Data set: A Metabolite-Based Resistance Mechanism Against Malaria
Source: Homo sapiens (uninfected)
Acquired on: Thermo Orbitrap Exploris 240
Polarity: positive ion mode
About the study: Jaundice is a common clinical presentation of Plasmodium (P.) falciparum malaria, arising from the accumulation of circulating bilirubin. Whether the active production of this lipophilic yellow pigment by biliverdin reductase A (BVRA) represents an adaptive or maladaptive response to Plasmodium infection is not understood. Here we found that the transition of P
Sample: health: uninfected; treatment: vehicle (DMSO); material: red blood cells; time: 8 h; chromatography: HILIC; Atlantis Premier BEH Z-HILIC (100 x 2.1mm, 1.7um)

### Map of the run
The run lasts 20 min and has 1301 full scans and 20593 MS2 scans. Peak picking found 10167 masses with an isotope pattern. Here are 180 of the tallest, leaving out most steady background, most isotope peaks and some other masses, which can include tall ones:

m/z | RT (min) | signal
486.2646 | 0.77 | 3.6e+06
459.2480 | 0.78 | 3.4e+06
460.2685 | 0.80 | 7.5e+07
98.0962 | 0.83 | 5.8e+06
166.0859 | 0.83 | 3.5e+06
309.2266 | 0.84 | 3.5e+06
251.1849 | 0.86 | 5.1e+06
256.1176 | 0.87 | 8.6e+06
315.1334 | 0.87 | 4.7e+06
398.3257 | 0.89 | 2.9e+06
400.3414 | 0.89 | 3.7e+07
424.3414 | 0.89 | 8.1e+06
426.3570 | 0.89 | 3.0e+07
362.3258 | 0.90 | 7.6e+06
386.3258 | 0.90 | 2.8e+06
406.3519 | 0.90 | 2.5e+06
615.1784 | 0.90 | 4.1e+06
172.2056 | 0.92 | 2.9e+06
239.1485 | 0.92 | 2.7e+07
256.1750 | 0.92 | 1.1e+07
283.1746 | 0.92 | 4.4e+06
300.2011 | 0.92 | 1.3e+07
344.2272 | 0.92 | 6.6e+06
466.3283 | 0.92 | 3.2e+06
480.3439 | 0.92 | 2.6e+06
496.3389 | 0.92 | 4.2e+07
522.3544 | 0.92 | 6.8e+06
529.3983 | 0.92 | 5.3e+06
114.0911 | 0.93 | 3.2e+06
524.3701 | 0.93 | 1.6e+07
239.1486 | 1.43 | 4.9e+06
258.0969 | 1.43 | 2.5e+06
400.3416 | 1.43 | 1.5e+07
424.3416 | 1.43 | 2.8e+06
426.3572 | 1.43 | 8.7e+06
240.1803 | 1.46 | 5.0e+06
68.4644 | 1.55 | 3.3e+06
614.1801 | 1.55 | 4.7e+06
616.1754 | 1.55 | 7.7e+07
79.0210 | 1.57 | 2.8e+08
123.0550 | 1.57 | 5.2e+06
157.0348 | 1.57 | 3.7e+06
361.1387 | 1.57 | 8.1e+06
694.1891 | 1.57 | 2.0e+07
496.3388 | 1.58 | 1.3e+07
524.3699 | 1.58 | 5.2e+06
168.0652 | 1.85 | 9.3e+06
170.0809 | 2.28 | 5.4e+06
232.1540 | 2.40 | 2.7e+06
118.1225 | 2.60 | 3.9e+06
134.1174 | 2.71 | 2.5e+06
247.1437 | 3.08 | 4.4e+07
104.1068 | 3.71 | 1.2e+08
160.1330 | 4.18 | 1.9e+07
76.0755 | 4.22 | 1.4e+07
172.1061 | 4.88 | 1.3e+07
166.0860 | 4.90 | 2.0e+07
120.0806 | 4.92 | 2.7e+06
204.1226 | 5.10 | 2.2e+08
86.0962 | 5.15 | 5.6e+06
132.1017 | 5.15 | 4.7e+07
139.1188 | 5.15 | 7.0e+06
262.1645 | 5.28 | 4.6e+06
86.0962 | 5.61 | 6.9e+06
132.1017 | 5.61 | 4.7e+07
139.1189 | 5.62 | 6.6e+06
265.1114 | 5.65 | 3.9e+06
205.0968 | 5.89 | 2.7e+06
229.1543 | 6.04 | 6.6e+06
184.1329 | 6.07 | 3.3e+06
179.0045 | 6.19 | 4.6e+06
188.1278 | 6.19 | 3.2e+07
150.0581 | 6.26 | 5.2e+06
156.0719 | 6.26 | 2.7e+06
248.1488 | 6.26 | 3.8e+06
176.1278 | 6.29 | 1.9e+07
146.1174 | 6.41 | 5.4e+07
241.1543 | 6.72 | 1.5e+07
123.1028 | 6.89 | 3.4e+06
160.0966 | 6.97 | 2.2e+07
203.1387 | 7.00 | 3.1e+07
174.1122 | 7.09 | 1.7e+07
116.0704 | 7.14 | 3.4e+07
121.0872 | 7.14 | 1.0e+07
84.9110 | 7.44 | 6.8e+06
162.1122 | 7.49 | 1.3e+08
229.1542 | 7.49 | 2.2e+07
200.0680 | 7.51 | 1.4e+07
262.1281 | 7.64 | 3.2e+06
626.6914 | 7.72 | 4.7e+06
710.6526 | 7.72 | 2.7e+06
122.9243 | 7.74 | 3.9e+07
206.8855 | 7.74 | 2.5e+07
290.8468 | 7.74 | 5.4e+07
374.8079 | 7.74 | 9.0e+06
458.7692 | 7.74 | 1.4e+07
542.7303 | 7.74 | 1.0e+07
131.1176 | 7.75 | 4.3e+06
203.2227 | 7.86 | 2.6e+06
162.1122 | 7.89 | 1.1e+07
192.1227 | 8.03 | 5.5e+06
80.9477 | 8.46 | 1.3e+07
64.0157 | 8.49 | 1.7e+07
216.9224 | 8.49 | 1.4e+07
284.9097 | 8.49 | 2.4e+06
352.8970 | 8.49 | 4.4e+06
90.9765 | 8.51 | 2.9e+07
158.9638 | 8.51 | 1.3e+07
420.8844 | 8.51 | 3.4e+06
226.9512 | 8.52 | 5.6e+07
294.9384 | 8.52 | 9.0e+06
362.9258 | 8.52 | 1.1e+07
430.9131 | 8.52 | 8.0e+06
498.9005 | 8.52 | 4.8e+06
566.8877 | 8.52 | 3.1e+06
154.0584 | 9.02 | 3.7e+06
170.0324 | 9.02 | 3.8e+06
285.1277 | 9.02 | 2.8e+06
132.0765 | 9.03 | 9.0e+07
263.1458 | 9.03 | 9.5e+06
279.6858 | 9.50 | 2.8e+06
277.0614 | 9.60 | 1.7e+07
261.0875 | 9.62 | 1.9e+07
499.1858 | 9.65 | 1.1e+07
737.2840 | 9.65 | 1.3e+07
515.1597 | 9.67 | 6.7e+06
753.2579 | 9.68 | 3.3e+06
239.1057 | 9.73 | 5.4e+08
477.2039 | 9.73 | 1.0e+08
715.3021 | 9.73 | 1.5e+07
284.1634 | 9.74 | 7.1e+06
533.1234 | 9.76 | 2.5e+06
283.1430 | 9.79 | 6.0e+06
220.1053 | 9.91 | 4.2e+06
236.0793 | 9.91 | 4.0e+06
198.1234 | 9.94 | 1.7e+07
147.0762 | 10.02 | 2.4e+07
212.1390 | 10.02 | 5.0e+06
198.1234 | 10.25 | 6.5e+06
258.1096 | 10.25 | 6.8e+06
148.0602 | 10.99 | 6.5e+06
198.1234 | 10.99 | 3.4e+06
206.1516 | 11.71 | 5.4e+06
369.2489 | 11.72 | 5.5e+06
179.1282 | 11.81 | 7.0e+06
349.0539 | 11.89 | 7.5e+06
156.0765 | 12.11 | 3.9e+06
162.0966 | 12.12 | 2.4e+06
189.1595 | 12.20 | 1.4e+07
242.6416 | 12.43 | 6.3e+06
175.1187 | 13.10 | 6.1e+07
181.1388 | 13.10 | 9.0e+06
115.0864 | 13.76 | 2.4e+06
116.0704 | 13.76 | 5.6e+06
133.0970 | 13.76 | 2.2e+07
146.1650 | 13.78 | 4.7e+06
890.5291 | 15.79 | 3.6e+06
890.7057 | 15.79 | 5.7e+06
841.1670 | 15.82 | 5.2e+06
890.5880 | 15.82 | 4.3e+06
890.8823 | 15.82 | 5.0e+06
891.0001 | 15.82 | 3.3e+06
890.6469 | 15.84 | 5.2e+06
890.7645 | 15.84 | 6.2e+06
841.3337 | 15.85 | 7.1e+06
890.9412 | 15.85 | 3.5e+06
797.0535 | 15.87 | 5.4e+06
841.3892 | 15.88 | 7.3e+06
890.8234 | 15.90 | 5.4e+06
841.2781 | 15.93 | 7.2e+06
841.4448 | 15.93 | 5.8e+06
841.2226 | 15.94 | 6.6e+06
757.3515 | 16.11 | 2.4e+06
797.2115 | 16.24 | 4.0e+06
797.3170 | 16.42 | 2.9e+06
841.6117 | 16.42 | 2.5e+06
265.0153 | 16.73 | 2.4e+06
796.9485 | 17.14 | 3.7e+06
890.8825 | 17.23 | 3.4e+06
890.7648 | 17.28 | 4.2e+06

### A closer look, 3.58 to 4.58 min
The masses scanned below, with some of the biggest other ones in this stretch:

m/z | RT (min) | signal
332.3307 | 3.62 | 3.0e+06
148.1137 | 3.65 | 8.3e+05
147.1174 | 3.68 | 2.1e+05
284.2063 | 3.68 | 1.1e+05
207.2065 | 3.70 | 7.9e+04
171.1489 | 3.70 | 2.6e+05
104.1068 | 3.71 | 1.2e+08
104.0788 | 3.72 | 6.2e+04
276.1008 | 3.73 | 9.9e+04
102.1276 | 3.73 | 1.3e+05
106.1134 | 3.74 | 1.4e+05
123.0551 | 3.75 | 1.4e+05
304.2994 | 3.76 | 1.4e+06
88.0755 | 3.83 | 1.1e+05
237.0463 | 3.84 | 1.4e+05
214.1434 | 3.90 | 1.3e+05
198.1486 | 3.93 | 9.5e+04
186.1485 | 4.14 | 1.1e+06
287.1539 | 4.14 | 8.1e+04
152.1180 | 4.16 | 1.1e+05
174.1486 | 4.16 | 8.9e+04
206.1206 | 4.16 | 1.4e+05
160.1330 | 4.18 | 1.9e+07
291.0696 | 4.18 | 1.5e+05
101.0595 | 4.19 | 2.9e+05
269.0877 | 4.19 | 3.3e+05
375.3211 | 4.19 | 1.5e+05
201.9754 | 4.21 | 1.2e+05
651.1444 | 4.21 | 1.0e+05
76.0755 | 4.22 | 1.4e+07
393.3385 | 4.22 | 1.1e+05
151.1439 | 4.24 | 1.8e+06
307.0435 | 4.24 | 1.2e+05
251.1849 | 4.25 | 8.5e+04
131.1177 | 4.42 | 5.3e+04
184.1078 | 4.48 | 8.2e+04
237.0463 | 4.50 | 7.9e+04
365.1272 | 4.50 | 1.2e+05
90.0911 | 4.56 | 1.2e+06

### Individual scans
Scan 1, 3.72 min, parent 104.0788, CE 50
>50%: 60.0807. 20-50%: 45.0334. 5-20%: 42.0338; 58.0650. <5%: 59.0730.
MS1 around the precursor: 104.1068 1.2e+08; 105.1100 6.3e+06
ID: Formula: undetermined. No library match. The spectrum may be mixed.

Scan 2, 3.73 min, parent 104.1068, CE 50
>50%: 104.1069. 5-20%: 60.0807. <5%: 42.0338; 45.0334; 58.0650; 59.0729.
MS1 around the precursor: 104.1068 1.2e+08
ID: C5H14NO, seen as [M]+; assigned to Choline, C[N+](C)(C)CCO. Class: Organonitrogen compounds.
Assigned peaks: 42.0338 C2H4N+ | 45.0334 C2H5O+ loss of C3H9N | 58.0650 C3H8N+ dimethyliminium | 60.0807 C3H10N+ protonated trimethylamine | 104.1069 C5H14NO+ precursor
Candidates for C5H14NO [M]+, with the chance of each: Choline, C[N+](C)(C)CCO, p=95% | other, p=5%

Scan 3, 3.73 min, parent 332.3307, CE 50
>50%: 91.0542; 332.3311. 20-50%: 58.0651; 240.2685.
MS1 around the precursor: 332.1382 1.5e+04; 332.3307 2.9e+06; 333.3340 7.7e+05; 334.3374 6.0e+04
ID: Benzyl-dimethyl-tetradecylammonium, CCCCCCCCCCCCCC[N+](C)(C)Cc1ccccc1 or a close isomer (C23H42N, [M]+). Class: Benzene and substituted derivatives.
Assigned peaks: 58.0651 C3H8N+ | 91.0542 C7H7+ | 240.2685 C16H34N+ loss of C7H8 | 332.3311 C23H42N+ precursor

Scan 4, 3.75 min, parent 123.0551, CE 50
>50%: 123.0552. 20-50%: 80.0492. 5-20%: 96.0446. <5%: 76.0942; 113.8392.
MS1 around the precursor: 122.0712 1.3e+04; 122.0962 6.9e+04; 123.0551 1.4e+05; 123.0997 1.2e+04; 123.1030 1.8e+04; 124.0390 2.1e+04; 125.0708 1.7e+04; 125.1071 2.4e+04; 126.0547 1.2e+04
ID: C6H7N2O+; most likely C6H6N2O as [M+H]+. No structure assigned.
Assigned peaks: 80.0492 C5H6N+ loss of HNCO | 96.0446 C5H6NO+ loss of HCN | 123.0552 C6H7N2O+ precursor

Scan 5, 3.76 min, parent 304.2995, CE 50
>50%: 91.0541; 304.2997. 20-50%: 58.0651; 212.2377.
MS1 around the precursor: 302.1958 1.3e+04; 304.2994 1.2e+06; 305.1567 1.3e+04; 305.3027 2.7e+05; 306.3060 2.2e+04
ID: Composition C21H38N+; not identified further. Class: Benzene and substituted derivatives.
Assigned peaks: 58.0651 C3H8N+ | 91.0541 C7H7+ | 212.2377 C14H30N+ loss of C7H8 | 304.2997 C21H38N+ precursor

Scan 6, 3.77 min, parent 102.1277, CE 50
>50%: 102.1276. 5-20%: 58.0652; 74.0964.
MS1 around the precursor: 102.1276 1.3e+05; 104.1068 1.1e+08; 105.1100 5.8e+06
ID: C6H16N+; most likely C6H15N as [M+H]+. No structure assigned. Class: Organonitrogen compounds.
Assigned peaks: 58.0652 C3H8N+ loss of C3H8 | 74.0964 C4H12N+ loss of C2H4 | 102.1276 C6H16N+ precursor
Candidates for C6H15N [M+H]+, with the chance of each: Triethylamine, CCN(CC)CC, p=45% | other, p=55%

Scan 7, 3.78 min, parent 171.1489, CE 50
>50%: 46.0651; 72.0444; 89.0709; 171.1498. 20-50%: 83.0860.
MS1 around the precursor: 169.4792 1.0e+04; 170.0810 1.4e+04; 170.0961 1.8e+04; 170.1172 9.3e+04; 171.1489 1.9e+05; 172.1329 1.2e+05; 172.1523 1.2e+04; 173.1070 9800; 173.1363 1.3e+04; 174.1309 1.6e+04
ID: C9H18N2O, seen as [M+H]+; assigned to 3-Cyclohexyl-1,1-dimethylurea, CN(C)C(=O)NC1CCCCC1. Class: Organic carbonic acids and derivatives.
Assigned peaks: 46.0651 C2H8N+ | 72.0444 C3H6NO+ loss of C6H13N | 83.0860 C6H11+ loss of C3H8N2O | 89.0709 C3H9N2O+ loss of C6H10 | 171.1498 C9H19N2O+ precursor
Candidates for C9H18N2O [M+H]+, with the chance of each: 3-Cyclohexyl-1,1-dimethylurea, CN(C)C(=O)NC1CCCCC1, p=92% | other, p=8%

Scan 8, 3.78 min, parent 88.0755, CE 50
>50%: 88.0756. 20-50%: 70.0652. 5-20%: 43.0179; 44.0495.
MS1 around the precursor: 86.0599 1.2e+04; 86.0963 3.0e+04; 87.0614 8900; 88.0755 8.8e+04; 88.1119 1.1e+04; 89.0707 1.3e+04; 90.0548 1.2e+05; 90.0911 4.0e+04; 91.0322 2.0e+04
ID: C4H10NO+; most likely C4H9NO as [M+H]+. No structure assigned.
Assigned peaks: 43.0179 C2H3O+ loss of C2H7N | 44.0495 C2H6N+ loss of C2H4O | 70.0652 C4H8N+ loss of H2O | 88.0756 C4H10NO+ precursor
Candidates for C4H9NO [M+H]+, with the chance of each: Dimethylacetamide, CC(=O)N(C)C, p=13% | 3-aminobutan-2-one, CC(=O)C(C)N, p=5% | other, p=82%

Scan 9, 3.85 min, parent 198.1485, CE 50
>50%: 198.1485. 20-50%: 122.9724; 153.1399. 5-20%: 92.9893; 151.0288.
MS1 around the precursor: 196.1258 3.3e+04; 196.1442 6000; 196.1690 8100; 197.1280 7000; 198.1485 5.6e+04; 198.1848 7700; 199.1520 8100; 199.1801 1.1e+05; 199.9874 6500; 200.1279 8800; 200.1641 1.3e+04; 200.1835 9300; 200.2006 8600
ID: Tentative composition C11H20NO2+.

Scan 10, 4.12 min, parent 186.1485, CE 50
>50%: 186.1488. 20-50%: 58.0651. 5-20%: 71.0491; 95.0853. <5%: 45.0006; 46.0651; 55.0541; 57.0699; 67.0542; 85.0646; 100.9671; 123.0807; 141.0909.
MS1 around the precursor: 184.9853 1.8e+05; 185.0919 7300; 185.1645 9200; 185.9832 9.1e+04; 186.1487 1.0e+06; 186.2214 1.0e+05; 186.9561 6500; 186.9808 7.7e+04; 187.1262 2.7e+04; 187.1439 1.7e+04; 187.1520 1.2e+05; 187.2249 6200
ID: Composition C10H20NO2+; not identified further.
Assigned peaks: 46.0651 C2H8N+ | 55.0541 C4H7+ | 57.0699 C4H9+ | 58.0651 C3H8N+ | 67.0542 C5H7+ | 71.0491 C4H7O+ | 85.0646 C5H9O+ | 95.0853 C7H11+ loss of C3H9NO2 | 123.0807 C8H11O+ | 141.0909 C8H13O2+ loss of C2H7N | 186.1488 C10H20NO2+ precursor

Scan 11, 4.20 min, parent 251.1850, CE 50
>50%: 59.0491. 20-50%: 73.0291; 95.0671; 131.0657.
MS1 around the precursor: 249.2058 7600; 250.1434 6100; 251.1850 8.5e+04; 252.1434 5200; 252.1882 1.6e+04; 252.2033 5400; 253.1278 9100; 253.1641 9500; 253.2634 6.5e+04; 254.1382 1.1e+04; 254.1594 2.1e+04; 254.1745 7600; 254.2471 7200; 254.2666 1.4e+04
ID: Composition C12H27O5+; not identified further.
Assigned peaks: 59.0491 C3H7O+ | 73.0291 C3H5O2+
Candidates for C12H26O5 [M+H]+, with the chance of each: Tetrapropylene glycol, CC(O)COC(C)COC(C)COC(C)CO, p=37% | CC(O)COC(C)COCC(C)OCC(C)O, p=4% | other, p=59%

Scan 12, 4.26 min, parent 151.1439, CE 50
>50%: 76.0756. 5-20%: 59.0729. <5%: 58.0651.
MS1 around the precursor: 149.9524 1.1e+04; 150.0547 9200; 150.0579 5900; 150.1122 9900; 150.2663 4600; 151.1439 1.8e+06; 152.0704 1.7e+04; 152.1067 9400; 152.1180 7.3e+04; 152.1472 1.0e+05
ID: Composition C6H19N2O2+; not identified further. Class: Organonitrogen compounds.
Assigned peaks: 76.0756 C3H10NO+ loss of C3H9NO

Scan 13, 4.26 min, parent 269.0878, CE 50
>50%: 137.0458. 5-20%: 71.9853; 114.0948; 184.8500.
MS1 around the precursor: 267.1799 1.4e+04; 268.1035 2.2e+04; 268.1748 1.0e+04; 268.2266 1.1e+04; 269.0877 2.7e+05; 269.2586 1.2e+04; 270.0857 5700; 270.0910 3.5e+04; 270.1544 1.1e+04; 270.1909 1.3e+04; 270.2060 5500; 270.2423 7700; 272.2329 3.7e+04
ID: Composition C10H13N4O5+; not identified further.
Assigned peaks: 137.0458 C5H5N4O+
Candidates for C10H12N4O5 [M+H]+, with the chance of each: Inosine, O=c1nc[nH]c2c1ncn2C1OC(CO)C(O)C1O, p=37% | Allopurinol riboside, OCC1OC(n2ncc3c(O)ncnc32)C(O)C1O, p=6% | other, p=57%

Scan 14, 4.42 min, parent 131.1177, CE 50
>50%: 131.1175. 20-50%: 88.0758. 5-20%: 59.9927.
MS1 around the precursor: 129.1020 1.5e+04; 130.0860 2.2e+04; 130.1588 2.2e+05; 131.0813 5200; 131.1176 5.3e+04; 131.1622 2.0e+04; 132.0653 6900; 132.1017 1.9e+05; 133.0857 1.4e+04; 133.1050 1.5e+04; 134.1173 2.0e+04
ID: C6H15N2O+; most likely C6H14N2O as [M+H]+. No structure assigned.
Assigned peaks: 88.0758 C4H10NO+ loss of C2H5N | 131.1175 C6H15N2O+ precursor

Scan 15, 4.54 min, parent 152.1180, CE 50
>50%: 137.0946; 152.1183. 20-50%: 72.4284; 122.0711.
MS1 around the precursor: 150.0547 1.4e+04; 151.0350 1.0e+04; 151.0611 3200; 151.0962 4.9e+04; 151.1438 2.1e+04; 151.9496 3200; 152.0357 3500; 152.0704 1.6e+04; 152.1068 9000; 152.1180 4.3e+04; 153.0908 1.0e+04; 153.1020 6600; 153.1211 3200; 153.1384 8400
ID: C8H14N3+; most likely C8H13N3 as [M+H]+. No structure assigned.
Assigned peaks: 122.0711 C6H8N3+ loss of C2H6 | 137.0946 C7H11N3+• | 152.1183 C8H14N3+ precursor

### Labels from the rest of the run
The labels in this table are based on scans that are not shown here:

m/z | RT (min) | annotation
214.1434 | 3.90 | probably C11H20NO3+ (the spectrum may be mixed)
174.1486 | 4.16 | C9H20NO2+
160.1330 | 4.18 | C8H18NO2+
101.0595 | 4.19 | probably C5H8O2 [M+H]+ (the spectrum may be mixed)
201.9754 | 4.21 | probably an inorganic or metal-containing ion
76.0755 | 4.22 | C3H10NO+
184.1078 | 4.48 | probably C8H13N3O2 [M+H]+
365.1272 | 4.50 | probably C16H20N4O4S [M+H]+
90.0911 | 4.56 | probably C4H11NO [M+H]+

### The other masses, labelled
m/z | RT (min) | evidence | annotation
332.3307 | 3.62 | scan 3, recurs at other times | Benzyl-dimethyl-tetradecylammonium or an isomer, C23H42N [M]+, usually a lab contaminant (perhaps background, or a peak's tail)
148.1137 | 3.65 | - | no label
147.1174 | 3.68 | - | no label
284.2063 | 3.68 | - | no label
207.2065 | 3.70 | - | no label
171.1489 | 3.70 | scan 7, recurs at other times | 3-Cyclohexyl-1,1-dimethylurea, C9H18N2O [M+H]+ (perhaps background, or a peak's tail)
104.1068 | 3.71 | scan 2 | Choline, C5H14NO [M]+
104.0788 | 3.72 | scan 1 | no label
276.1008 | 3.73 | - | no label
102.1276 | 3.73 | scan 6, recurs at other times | probably C6H15N [M+H]+ (perhaps background, or a peak's tail)
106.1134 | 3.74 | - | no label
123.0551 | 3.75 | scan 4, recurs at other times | probably C6H6N2O [M+H]+ (perhaps background, or a peak's tail)
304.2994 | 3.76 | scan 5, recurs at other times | C21H38N+ (perhaps background, or a peak's tail)
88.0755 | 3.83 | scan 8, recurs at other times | probably C4H9NO [M+H]+ (perhaps background, or a peak's tail)
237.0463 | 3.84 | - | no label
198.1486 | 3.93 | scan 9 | tentatively C11H20NO2+
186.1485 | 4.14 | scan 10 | C10H20NO2+
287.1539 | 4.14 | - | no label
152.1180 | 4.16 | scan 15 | probably C8H13N3 [M+H]+
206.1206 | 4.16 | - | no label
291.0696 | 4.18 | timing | probably [M+Na]+ of the molecule that gives 269.0877 (C10H12N4O5)
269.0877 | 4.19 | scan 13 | C10H13N4O5+, which with 291.0696 and 307.0435 fits [M+H]+ of C10H12N4O5
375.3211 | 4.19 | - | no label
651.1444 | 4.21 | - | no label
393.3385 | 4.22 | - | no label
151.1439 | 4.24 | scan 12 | C6H19N2O2+
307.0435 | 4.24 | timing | probably [M+K]+ of the molecule that gives 269.0877 (C10H12N4O5)
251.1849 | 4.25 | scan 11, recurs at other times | C12H27O5+ (perhaps background, or a peak's tail)
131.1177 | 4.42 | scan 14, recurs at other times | probably C6H14N2O [M+H]+ (perhaps background, or a peak's tail)
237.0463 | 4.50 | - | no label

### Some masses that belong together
- At 4.19 min, 3 masses probably come from one molecule, C10H12N4O5: 269.0877 [M+H]+, 291.0696 [M+Na]+ and 307.0435 [M+K]+.